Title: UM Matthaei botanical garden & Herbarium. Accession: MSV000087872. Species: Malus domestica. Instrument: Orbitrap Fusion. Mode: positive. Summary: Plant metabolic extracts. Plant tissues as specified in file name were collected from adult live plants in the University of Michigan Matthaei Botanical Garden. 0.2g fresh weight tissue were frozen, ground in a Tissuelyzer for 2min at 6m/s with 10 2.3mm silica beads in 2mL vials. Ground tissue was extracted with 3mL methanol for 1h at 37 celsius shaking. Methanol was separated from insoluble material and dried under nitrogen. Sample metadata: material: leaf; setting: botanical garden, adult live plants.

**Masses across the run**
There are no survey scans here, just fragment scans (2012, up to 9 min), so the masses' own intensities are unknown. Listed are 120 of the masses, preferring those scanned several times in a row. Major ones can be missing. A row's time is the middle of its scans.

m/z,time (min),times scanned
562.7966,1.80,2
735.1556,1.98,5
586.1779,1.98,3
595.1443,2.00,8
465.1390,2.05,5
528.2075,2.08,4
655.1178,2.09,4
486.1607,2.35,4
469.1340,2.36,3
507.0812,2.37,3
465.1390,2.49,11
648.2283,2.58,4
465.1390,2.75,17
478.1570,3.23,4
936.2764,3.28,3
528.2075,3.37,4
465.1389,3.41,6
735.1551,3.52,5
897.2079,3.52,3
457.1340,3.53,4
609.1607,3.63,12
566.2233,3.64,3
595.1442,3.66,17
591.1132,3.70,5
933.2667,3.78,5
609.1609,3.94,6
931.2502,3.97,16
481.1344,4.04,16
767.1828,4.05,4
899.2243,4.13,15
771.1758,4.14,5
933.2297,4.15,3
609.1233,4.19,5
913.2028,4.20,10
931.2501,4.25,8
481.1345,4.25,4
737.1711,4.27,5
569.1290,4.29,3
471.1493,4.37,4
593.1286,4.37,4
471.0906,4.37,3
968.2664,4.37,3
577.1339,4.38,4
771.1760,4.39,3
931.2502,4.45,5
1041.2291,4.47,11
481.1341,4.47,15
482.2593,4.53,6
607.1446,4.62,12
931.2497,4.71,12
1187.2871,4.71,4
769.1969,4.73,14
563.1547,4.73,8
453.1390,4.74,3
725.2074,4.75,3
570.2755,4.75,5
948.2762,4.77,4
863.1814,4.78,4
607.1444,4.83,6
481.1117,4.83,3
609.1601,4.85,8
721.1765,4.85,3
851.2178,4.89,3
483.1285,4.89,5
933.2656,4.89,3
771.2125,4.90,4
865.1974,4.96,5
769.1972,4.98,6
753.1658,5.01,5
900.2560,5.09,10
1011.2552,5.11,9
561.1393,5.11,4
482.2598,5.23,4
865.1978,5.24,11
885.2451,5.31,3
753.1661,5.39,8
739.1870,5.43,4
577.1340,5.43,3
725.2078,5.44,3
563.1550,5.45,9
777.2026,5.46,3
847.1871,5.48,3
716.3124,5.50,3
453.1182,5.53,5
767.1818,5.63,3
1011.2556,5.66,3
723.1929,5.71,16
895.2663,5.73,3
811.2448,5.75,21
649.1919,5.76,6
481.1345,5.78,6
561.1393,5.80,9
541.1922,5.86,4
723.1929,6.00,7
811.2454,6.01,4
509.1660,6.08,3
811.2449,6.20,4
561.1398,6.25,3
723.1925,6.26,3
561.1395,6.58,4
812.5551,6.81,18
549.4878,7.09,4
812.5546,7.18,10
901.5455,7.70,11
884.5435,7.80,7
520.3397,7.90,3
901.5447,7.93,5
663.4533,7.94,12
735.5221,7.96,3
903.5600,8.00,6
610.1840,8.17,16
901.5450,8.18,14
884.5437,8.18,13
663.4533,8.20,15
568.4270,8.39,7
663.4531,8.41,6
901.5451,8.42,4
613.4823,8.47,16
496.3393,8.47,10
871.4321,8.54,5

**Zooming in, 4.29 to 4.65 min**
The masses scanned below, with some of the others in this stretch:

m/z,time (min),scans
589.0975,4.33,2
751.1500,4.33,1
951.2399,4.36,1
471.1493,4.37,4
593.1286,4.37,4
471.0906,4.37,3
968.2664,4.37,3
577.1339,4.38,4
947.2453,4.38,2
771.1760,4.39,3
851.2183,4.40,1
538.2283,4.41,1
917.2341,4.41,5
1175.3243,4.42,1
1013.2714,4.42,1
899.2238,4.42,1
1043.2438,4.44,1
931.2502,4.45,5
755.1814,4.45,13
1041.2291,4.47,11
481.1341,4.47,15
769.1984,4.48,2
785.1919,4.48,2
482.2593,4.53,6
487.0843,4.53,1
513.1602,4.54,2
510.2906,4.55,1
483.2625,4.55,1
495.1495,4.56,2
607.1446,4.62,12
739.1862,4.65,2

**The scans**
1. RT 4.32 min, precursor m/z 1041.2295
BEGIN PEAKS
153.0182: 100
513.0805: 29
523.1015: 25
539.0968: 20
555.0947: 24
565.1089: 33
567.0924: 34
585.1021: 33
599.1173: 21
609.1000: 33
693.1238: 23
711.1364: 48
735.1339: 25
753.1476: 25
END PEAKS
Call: Ion C51H45O24+, likely [M+H]+ of C51H44O24; structure open. Confidence 0.81.
Peak assignments: 153.0182: C7H5O4+; 513.0805: C28H17O10+; 585.1021: C31H21O12+; 599.1173: C32H23O12+; 693.1238: C37H25O14+; 711.1364: C37H27O15+; 735.1339: C39H27O15+; 753.1476: C39H29O16+

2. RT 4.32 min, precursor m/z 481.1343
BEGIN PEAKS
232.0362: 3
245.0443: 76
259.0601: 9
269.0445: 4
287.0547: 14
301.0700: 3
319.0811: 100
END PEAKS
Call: Ion C22H25O12+, likely [M+H]+ of C22H24O12; structure open. Confidence 0.98.
Peak assignments: 245.0443: C13H9O5+; 259.0601: C14H11O5+; 287.0547: C15H11O6+; 319.0811: C16H15O7+

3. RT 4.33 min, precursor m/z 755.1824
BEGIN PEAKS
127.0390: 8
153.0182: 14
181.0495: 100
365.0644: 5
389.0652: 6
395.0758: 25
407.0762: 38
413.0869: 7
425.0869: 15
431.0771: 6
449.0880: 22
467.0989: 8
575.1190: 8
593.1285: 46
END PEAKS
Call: Ion C36H35O18+, likely [M+H]+ of C36H34O18; structure open. Confidence 0.80.
Peak assignments: 127.0390: C6H7O3+; 153.0182: C7H5O4+; 181.0495: C9H9O4+; 365.0644: C20H13O7+; 389.0652: C22H13O7+; 395.0758: C21H15O8+; 407.0762: C22H15O8+; 413.0869: C21H17O9+; 425.0869: C22H17O9+; 431.0771: C24H15O8+; 449.0880: C24H17O9+; 467.0989: C24H19O10+; 575.1190: C30H23O12+; 593.1285: C30H25O13+

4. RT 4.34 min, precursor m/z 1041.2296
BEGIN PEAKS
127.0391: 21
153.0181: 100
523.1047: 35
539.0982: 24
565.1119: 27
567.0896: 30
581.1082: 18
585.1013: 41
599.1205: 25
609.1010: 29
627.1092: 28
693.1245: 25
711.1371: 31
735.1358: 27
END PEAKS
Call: Ion C51H45O24+, likely [M+H]+ of C51H44O24; structure open. Confidence 0.80.
Peak assignments: 127.0391: C6H7O3+; 153.0181: C7H5O4+; 581.1082: C32H21O11+; 585.1013: C31H21O12+; 599.1205: C32H23O12+; 609.1010: C33H21O12+; 693.1245: C37H25O14+; 711.1371: C37H27O15+; 735.1358: C39H27O15+

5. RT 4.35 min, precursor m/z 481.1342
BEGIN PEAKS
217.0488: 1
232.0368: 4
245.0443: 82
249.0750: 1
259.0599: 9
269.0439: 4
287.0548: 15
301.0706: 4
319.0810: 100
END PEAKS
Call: Ion C22H25O12+, likely [M+H]+ of C22H24O12; structure open. Confidence 0.98.
Peak assignments: 245.0443: C13H9O5+; 259.0599: C14H11O5+; 287.0548: C15H11O6+; 319.0810: C16H15O7+

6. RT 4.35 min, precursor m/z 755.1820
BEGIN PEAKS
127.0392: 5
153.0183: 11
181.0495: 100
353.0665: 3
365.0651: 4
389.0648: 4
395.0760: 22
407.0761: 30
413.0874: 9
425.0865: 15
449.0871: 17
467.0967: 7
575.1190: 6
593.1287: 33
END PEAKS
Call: Ion C36H35O18+, likely [M+H]+ of C36H34O18; structure open. Confidence 0.80.
Peak assignments: 127.0392: C6H7O3+; 153.0183: C7H5O4+; 181.0495: C9H9O4+; 365.0651: C20H13O7+; 395.0760: C21H15O8+; 407.0761: C22H15O8+; 413.0874: C21H17O9+; 425.0865: C22H17O9+; 449.0871: C24H17O9+; 467.0967: C24H19O10+; 575.1190: C30H23O12+; 593.1287: C30H25O13+

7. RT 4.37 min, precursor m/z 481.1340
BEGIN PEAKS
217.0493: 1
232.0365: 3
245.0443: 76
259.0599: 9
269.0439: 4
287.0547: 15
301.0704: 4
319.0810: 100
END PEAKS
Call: Ion C22H25O12+, likely [M+H]+ of C22H24O12; structure open. Confidence 0.98.
Peak assignments: 245.0443: C13H9O5+; 259.0599: C14H11O5+; 287.0547: C15H11O6+; 319.0810: C16H15O7+

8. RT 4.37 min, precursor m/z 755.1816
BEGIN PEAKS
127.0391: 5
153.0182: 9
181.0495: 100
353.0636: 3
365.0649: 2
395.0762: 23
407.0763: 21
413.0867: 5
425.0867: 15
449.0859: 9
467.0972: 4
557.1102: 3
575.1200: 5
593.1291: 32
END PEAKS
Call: Ion C36H35O18+, likely [M+H]+ of C36H34O18; structure open. Confidence 0.80.
Peak assignments: 127.0391: C6H7O3+; 153.0182: C7H5O4+; 181.0495: C9H9O4+; 395.0762: C21H15O8+; 407.0763: C22H15O8+; 413.0867: C21H17O9+; 425.0867: C22H17O9+; 449.0859: C24H17O9+; 575.1200: C30H23O12+; 593.1291: C30H25O13+

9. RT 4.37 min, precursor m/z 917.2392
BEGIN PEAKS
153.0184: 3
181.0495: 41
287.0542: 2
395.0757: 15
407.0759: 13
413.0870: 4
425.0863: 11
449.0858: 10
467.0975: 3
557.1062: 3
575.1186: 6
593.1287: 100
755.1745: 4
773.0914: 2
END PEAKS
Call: Ion formula probably C42H45O23+. Confidence 0.62.
Peak assignments: 181.0495: C9H9O4+; 395.0757: C21H15O8+; 407.0759: C22H15O8+; 413.0870: C21H17O9+; 425.0863: C22H17O9+; 449.0858: C24H17O9+; 575.1186: C30H23O12+; 593.1287: C30H25O13+

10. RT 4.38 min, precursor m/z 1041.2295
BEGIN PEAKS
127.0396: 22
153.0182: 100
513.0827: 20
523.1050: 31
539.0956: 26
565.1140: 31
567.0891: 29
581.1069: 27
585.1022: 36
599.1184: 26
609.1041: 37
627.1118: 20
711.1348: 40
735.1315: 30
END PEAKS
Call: Ion C51H45O24+, likely [M+H]+ of C51H44O24; structure open. Confidence 0.82.
Peak assignments: 127.0396: C6H7O3+; 153.0182: C7H5O4+; 513.0827: C28H17O10+; 585.1022: C31H21O12+; 599.1184: C32H23O12+; 609.1041: C33H21O12+; 627.1118: C33H23O13+; 711.1348: C37H27O15+; 735.1315: C39H27O15+

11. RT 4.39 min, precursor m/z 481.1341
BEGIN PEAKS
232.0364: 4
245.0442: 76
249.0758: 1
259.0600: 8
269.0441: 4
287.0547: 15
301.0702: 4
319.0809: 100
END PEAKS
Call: Ion C22H25O12+, likely [M+H]+ of C22H24O12; structure open. Confidence 0.98.
Peak assignments: 245.0442: C13H9O5+; 259.0600: C14H11O5+; 287.0547: C15H11O6+; 319.0809: C16H15O7+

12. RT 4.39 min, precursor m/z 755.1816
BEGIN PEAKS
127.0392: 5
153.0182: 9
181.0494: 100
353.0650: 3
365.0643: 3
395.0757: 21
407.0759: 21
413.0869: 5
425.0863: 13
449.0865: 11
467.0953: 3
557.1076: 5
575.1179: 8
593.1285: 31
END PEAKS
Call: Ion C36H35O18+, likely [M+H]+ of C36H34O18; structure open. Confidence 0.80.
Peak assignments: 127.0392: C6H7O3+; 153.0182: C7H5O4+; 181.0494: C9H9O4+; 395.0757: C21H15O8+; 407.0759: C22H15O8+; 413.0869: C21H17O9+; 425.0863: C22H17O9+; 449.0865: C24H17O9+; 557.1076: C30H21O11+; 575.1179: C30H23O12+; 593.1285: C30H25O13+

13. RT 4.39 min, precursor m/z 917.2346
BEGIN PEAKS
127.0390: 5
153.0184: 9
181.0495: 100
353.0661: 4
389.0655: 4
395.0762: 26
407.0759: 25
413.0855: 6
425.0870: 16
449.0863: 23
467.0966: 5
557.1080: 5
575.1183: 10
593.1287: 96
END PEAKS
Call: Ion formula probably C42H45O23+. Confidence 0.62.
Peak assignments: 127.0390: C6H7O3+; 153.0184: C7H5O4+; 181.0495: C9H9O4+; 389.0655: C22H13O7+; 395.0762: C21H15O8+; 407.0759: C22H15O8+; 413.0855: C21H17O9+; 425.0870: C22H17O9+; 449.0863: C24H17O9+; 467.0966: C24H19O10+; 557.1080: C30H21O11+; 575.1183: C30H23O12+; 593.1287: C30H25O13+

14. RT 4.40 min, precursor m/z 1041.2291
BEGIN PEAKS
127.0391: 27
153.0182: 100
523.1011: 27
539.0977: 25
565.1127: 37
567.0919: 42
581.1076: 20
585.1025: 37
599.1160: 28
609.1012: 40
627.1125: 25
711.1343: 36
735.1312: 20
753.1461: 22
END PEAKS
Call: Ion C51H45O24+, likely [M+H]+ of C51H44O24; structure open. Confidence 0.82.
Peak assignments: 127.0391: C6H7O3+; 153.0182: C7H5O4+; 585.1025: C31H21O12+; 609.1012: C33H21O12+; 627.1125: C33H23O13+; 711.1343: C37H27O15+; 753.1461: C39H29O16+

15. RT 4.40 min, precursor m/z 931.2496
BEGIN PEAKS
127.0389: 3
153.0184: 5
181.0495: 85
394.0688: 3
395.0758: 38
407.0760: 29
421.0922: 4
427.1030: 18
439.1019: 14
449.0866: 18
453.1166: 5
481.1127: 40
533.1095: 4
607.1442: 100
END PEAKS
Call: Ion formula probably C43H47O23+. Confidence 0.54.
Peak assignments: 153.0184: C7H5O4+; 181.0495: C9H9O4+; 395.0758: C21H15O8+; 407.0760: C22H15O8+; 421.0922: C23H17O8+; 427.1030: C22H19O9+; 439.1019: C23H19O9+; 449.0866: C24H17O9+; 453.1166: C24H21O9+; 481.1127: C25H21O10+; 607.1442: C31H27O13+

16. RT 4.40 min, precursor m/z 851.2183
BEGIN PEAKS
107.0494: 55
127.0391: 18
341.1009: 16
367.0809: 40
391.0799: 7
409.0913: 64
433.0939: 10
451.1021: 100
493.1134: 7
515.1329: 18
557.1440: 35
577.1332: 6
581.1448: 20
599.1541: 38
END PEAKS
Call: Ion formula probably C45H39O17+. Confidence 0.51.
Peak assignments: 107.0494: C7H7O+; 127.0391: C6H7O3+; 341.1009: C19H17O6+; 367.0809: C20H15O7+; 391.0799: C22H15O7+; 409.0913: C22H17O8+; 433.0939: C24H17O8+; 451.1021: C24H19O9+; 493.1134: C26H21O10+; 515.1329: C29H23O9+; 557.1440: C31H25O10+; 577.1332: C30H25O12+; 581.1448: C33H25O10+; 599.1541: C33H27O11+

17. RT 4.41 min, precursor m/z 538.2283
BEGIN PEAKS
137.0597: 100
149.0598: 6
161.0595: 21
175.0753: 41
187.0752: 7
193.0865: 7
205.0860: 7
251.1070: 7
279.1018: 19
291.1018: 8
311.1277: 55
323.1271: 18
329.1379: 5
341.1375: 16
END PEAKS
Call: Formula C26H32O11, ion [M+NH4]+. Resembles Dehydrodiconiferyl alcohol 4-O-beta-D-glucopyranoside (COc1cc(C2Oc3c(OC)cc(C=CCO)cc3C2CO)ccc1OC1OC(CO)C(O)C(O)C1O) but not peak for peak; possibly an isomer.
Peak assignments: 137.0597: C8H9O2+; 149.0598: C9H9O2+; 161.0595: C10H9O2+; 175.0753: C11H11O2+; 187.0752: C12H11O2+; 193.0865: C11H13O3+; 205.0860: C12H13O3+; 251.1070: C17H15O2+; 279.1018: C18H15O3+; 291.1018: C19H15O3+; 311.1277: C19H19O4+; 329.1379: C19H21O5+; 341.1375: C20H21O5+

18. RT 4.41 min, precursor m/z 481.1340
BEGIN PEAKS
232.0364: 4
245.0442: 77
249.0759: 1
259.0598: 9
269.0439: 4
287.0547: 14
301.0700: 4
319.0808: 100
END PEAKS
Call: Ion C22H25O12+, likely [M+H]+ of C22H24O12; structure open. Confidence 0.98.
Peak assignments: 245.0442: C13H9O5+; 259.0598: C14H11O5+; 287.0547: C15H11O6+; 319.0808: C16H15O7+

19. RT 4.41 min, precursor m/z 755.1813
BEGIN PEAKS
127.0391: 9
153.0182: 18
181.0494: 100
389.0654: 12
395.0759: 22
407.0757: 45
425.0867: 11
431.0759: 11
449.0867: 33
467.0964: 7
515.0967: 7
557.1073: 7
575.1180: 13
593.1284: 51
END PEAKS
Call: Ion C36H35O18+, likely [M+H]+ of C36H34O18; structure open. Confidence 0.80.
Peak assignments: 127.0391: C6H7O3+; 153.0182: C7H5O4+; 181.0494: C9H9O4+; 389.0654: C22H13O7+; 395.0759: C21H15O8+; 407.0757: C22H15O8+; 425.0867: C22H17O9+; 431.0759: C24H15O8+; 449.0867: C24H17O9+; 467.0964: C24H19O10+; 515.0967: C28H19O10+; 557.1073: C30H21O11+; 575.1180: C30H23O12+; 593.1284: C30H25O13+

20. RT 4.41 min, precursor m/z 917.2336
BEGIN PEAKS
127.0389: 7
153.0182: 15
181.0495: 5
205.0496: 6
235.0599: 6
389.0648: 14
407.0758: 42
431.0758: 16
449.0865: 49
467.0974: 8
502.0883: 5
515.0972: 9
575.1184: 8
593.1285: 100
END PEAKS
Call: Ion C42H45O23+, likely [M+H]+ of C42H44O23; structure open. Confidence 0.74.
Peak assignments: 127.0389: C6H7O3+; 153.0182: C7H5O4+; 181.0495: C9H9O4+; 205.0496: C11H9O4+; 235.0599: C12H11O5+; 389.0648: C22H13O7+; 407.0758: C22H15O8+; 431.0758: C24H15O8+; 449.0865: C24H17O9+; 467.0974: C24H19O10+; 515.0972: C28H19O10+; 575.1184: C30H23O12+; 593.1285: C30H25O13+

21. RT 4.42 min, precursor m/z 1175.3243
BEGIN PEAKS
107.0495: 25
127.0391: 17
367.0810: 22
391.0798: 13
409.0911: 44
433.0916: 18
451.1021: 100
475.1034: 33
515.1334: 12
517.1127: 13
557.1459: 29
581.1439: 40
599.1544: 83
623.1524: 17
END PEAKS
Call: By mass alone: 127.0391 C6H7O3+, 107.0495 C7H7O+.

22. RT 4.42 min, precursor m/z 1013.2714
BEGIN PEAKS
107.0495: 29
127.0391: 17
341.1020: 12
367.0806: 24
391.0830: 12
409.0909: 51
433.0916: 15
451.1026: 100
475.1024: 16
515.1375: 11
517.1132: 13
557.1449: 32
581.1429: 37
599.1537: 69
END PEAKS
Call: By mass alone: 127.0391 C6H7O3+, 107.0495 C7H7O+.

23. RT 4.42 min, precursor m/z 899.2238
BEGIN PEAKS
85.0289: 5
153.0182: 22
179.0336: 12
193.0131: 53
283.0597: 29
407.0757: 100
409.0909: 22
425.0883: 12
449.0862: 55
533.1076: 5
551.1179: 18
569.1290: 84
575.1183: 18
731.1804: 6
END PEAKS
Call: Ion C42H43O22+, likely [M+H]+ of C42H42O22; structure open. Confidence 0.73.
Peak assignments: 85.0289: C4H5O2+; 153.0182: C7H5O4+; 179.0336: C9H7O4+; 193.0131: C9H5O5+; 283.0597: C16H11O5+; 407.0757: C22H15O8+; 409.0909: C22H17O8+; 425.0883: C22H17O9+; 449.0862: C24H17O9+; 533.1076: C28H21O11+; 551.1179: C28H23O12+; 569.1290: C28H25O13+; 575.1183: C30H23O12+

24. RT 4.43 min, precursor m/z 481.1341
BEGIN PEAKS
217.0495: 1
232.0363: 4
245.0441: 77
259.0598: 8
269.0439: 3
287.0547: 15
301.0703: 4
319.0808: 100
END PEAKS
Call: Ion C22H25O12+, likely [M+H]+ of C22H24O12; structure open. Confidence 0.98.
Peak assignments: 245.0441: C13H9O5+; 259.0598: C14H11O5+; 287.0547: C15H11O6+; 319.0808: C16H15O7+

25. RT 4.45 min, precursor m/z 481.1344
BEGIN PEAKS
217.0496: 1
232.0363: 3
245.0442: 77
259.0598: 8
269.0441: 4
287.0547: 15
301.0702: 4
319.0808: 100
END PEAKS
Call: Ion C22H25O12+, likely [M+H]+ of C22H24O12; structure open. Confidence 0.98.
Peak assignments: 245.0442: C13H9O5+; 259.0598: C14H11O5+; 287.0547: C15H11O6+; 319.0808: C16H15O7+

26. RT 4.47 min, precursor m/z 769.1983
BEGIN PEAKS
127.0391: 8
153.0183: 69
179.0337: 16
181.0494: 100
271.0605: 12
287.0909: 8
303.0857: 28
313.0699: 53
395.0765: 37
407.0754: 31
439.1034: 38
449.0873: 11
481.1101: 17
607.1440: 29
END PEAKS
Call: Ion C37H37O18+, likely [M+H]+ of C37H36O18; structure open. Confidence 0.95.
Peak assignments: 127.0391: C6H7O3+; 153.0183: C7H5O4+; 179.0337: C9H7O4+; 181.0494: C9H9O4+; 271.0605: C15H11O5+; 287.0909: C16H15O5+; 303.0857: C16H15O6+; 313.0699: C17H13O6+; 395.0765: C21H15O8+; 407.0754: C22H15O8+; 439.1034: C23H19O9+; 449.0873: C24H17O9+; 607.1440: C31H27O13+

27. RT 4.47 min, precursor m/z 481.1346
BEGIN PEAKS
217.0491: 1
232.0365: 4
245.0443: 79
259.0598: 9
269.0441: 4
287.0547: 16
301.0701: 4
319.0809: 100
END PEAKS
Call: Ion C22H25O12+, likely [M+H]+ of C22H24O12; structure open. Confidence 0.98.
Peak assignments: 245.0443: C13H9O5+; 259.0598: C14H11O5+; 287.0547: C15H11O6+; 301.0701: C16H13O6+; 319.0809: C16H15O7+

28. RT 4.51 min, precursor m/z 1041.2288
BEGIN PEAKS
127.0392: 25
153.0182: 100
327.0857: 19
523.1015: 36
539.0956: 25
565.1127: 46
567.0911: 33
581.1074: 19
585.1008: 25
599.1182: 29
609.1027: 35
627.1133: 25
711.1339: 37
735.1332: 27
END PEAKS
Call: Ion C51H45O24+, likely [M+H]+ of C51H44O24; structure open. Confidence 0.82.
Peak assignments: 127.0392: C6H7O3+; 153.0182: C7H5O4+; 327.0857: C18H15O6+; 585.1008: C31H21O12+; 599.1182: C32H23O12+; 609.1027: C33H21O12+; 627.1133: C33H23O13+; 711.1339: C37H27O15+; 735.1332: C39H27O15+

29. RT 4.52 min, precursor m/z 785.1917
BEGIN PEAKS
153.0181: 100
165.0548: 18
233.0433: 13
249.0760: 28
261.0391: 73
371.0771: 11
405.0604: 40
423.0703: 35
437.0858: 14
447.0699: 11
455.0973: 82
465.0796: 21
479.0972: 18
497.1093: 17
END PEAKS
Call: Ion C37H37O19+, likely [M+H]+ of C37H36O19; structure open. Confidence 0.85.
Peak assignments: 153.0181: C7H5O4+; 165.0548: C9H9O3+; 249.0760: C13H13O5+; 261.0391: C13H9O6+; 371.0771: C19H15O8+; 405.0604: C22H13O8+; 423.0703: C22H15O9+; 437.0858: C23H17O9+; 447.0699: C24H15O9+; 455.0973: C23H19O10+; 479.0972: C25H19O10+; 497.1093: C25H21O11+

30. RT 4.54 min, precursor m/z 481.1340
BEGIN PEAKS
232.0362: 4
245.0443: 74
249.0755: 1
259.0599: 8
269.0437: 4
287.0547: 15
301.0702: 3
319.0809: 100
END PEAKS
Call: Ion C22H25O12+, likely [M+H]+ of C22H24O12; structure open. Confidence 0.98.
Peak assignments: 245.0443: C13H9O5+; 259.0599: C14H11O5+; 287.0547: C15H11O6+; 319.0809: C16H15O7+

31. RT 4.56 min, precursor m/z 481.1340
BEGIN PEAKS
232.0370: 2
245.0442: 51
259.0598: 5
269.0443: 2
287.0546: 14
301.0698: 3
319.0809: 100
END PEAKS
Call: Ion C22H25O12+, likely [M+H]+ of C22H24O12; structure open. Confidence 0.98.
Peak assignments: 245.0442: C13H9O5+; 259.0598: C14H11O5+; 287.0546: C15H11O6+; 319.0809: C16H15O7+

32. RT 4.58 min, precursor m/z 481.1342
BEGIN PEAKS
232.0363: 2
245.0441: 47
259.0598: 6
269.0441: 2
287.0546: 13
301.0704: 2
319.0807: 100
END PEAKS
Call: Ion C22H25O12+, likely [M+H]+ of C22H24O12; structure open. Confidence 0.98.
Peak assignments: 245.0441: C13H9O5+; 259.0598: C14H11O5+; 287.0546: C15H11O6+; 319.0807: C16H15O7+

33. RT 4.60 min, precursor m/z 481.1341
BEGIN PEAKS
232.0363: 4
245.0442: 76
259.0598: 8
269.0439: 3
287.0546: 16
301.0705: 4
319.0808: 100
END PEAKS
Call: Ion C22H25O12+, likely [M+H]+ of C22H24O12; structure open. Confidence 0.98.
Peak assignments: 245.0442: C13H9O5+; 259.0598: C14H11O5+; 287.0546: C15H11O6+; 319.0808: C16H15O7+

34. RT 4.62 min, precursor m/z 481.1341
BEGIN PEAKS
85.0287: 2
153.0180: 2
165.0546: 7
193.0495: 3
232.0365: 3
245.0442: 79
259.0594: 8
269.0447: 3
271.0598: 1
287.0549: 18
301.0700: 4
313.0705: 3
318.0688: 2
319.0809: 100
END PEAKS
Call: Ion C22H25O12+, likely [M+H]+ of C22H24O12; structure open. Confidence 0.98.
Peak assignments: 165.0546: C9H9O3+; 245.0442: C13H9O5+; 259.0594: C14H11O5+; 287.0549: C15H11O6+; 319.0809: C16H15O7+

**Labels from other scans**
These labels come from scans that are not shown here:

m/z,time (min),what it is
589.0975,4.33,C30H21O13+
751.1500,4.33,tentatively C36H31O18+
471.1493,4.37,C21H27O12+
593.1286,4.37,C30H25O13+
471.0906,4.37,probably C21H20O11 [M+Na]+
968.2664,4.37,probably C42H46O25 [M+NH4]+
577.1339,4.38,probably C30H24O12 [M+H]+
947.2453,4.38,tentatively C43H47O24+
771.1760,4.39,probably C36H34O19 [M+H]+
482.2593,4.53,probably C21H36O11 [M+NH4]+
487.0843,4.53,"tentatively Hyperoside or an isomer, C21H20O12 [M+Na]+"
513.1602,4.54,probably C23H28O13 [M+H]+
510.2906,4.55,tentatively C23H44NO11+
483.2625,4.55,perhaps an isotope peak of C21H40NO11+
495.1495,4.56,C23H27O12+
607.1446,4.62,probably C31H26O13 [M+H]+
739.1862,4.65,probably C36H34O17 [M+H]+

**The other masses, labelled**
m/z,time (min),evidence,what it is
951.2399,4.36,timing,probably [M+H]+ of the molecule that gives 968.2664 (C42H46O25)
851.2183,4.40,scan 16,tentatively C45H39O17+
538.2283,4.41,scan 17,"tentatively Dehydrodiconiferyl alcohol 4-O-beta-D-glucopyranoside or an isomer, C26H32O11 [M+NH4]+"
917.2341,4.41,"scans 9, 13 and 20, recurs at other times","probably C42H44O23 [M+H]+ (perhaps background, or a peak's tail)"
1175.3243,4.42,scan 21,unknown
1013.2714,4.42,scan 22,unknown
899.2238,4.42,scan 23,probably C42H42O22 [M+H]+
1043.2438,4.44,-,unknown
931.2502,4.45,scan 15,tentatively C43H47O23+
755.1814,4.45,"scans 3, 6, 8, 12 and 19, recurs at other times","probably C36H34O18 [M+H]+ (perhaps background, or a peak's tail)"
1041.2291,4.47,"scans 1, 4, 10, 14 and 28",probably C51H44O24 [M+H]+
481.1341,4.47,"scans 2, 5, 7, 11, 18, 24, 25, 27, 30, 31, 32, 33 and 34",probably C22H24O12 [M+H]+
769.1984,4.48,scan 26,probably C37H36O18 [M+H]+
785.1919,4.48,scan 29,probably C37H36O19 [M+H]+

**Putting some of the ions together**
- At 4.37 min, 2 masses probably come from one molecule, C42H46O25: 968.2664 [M+NH4]+ and 951.2399 [M+H]+.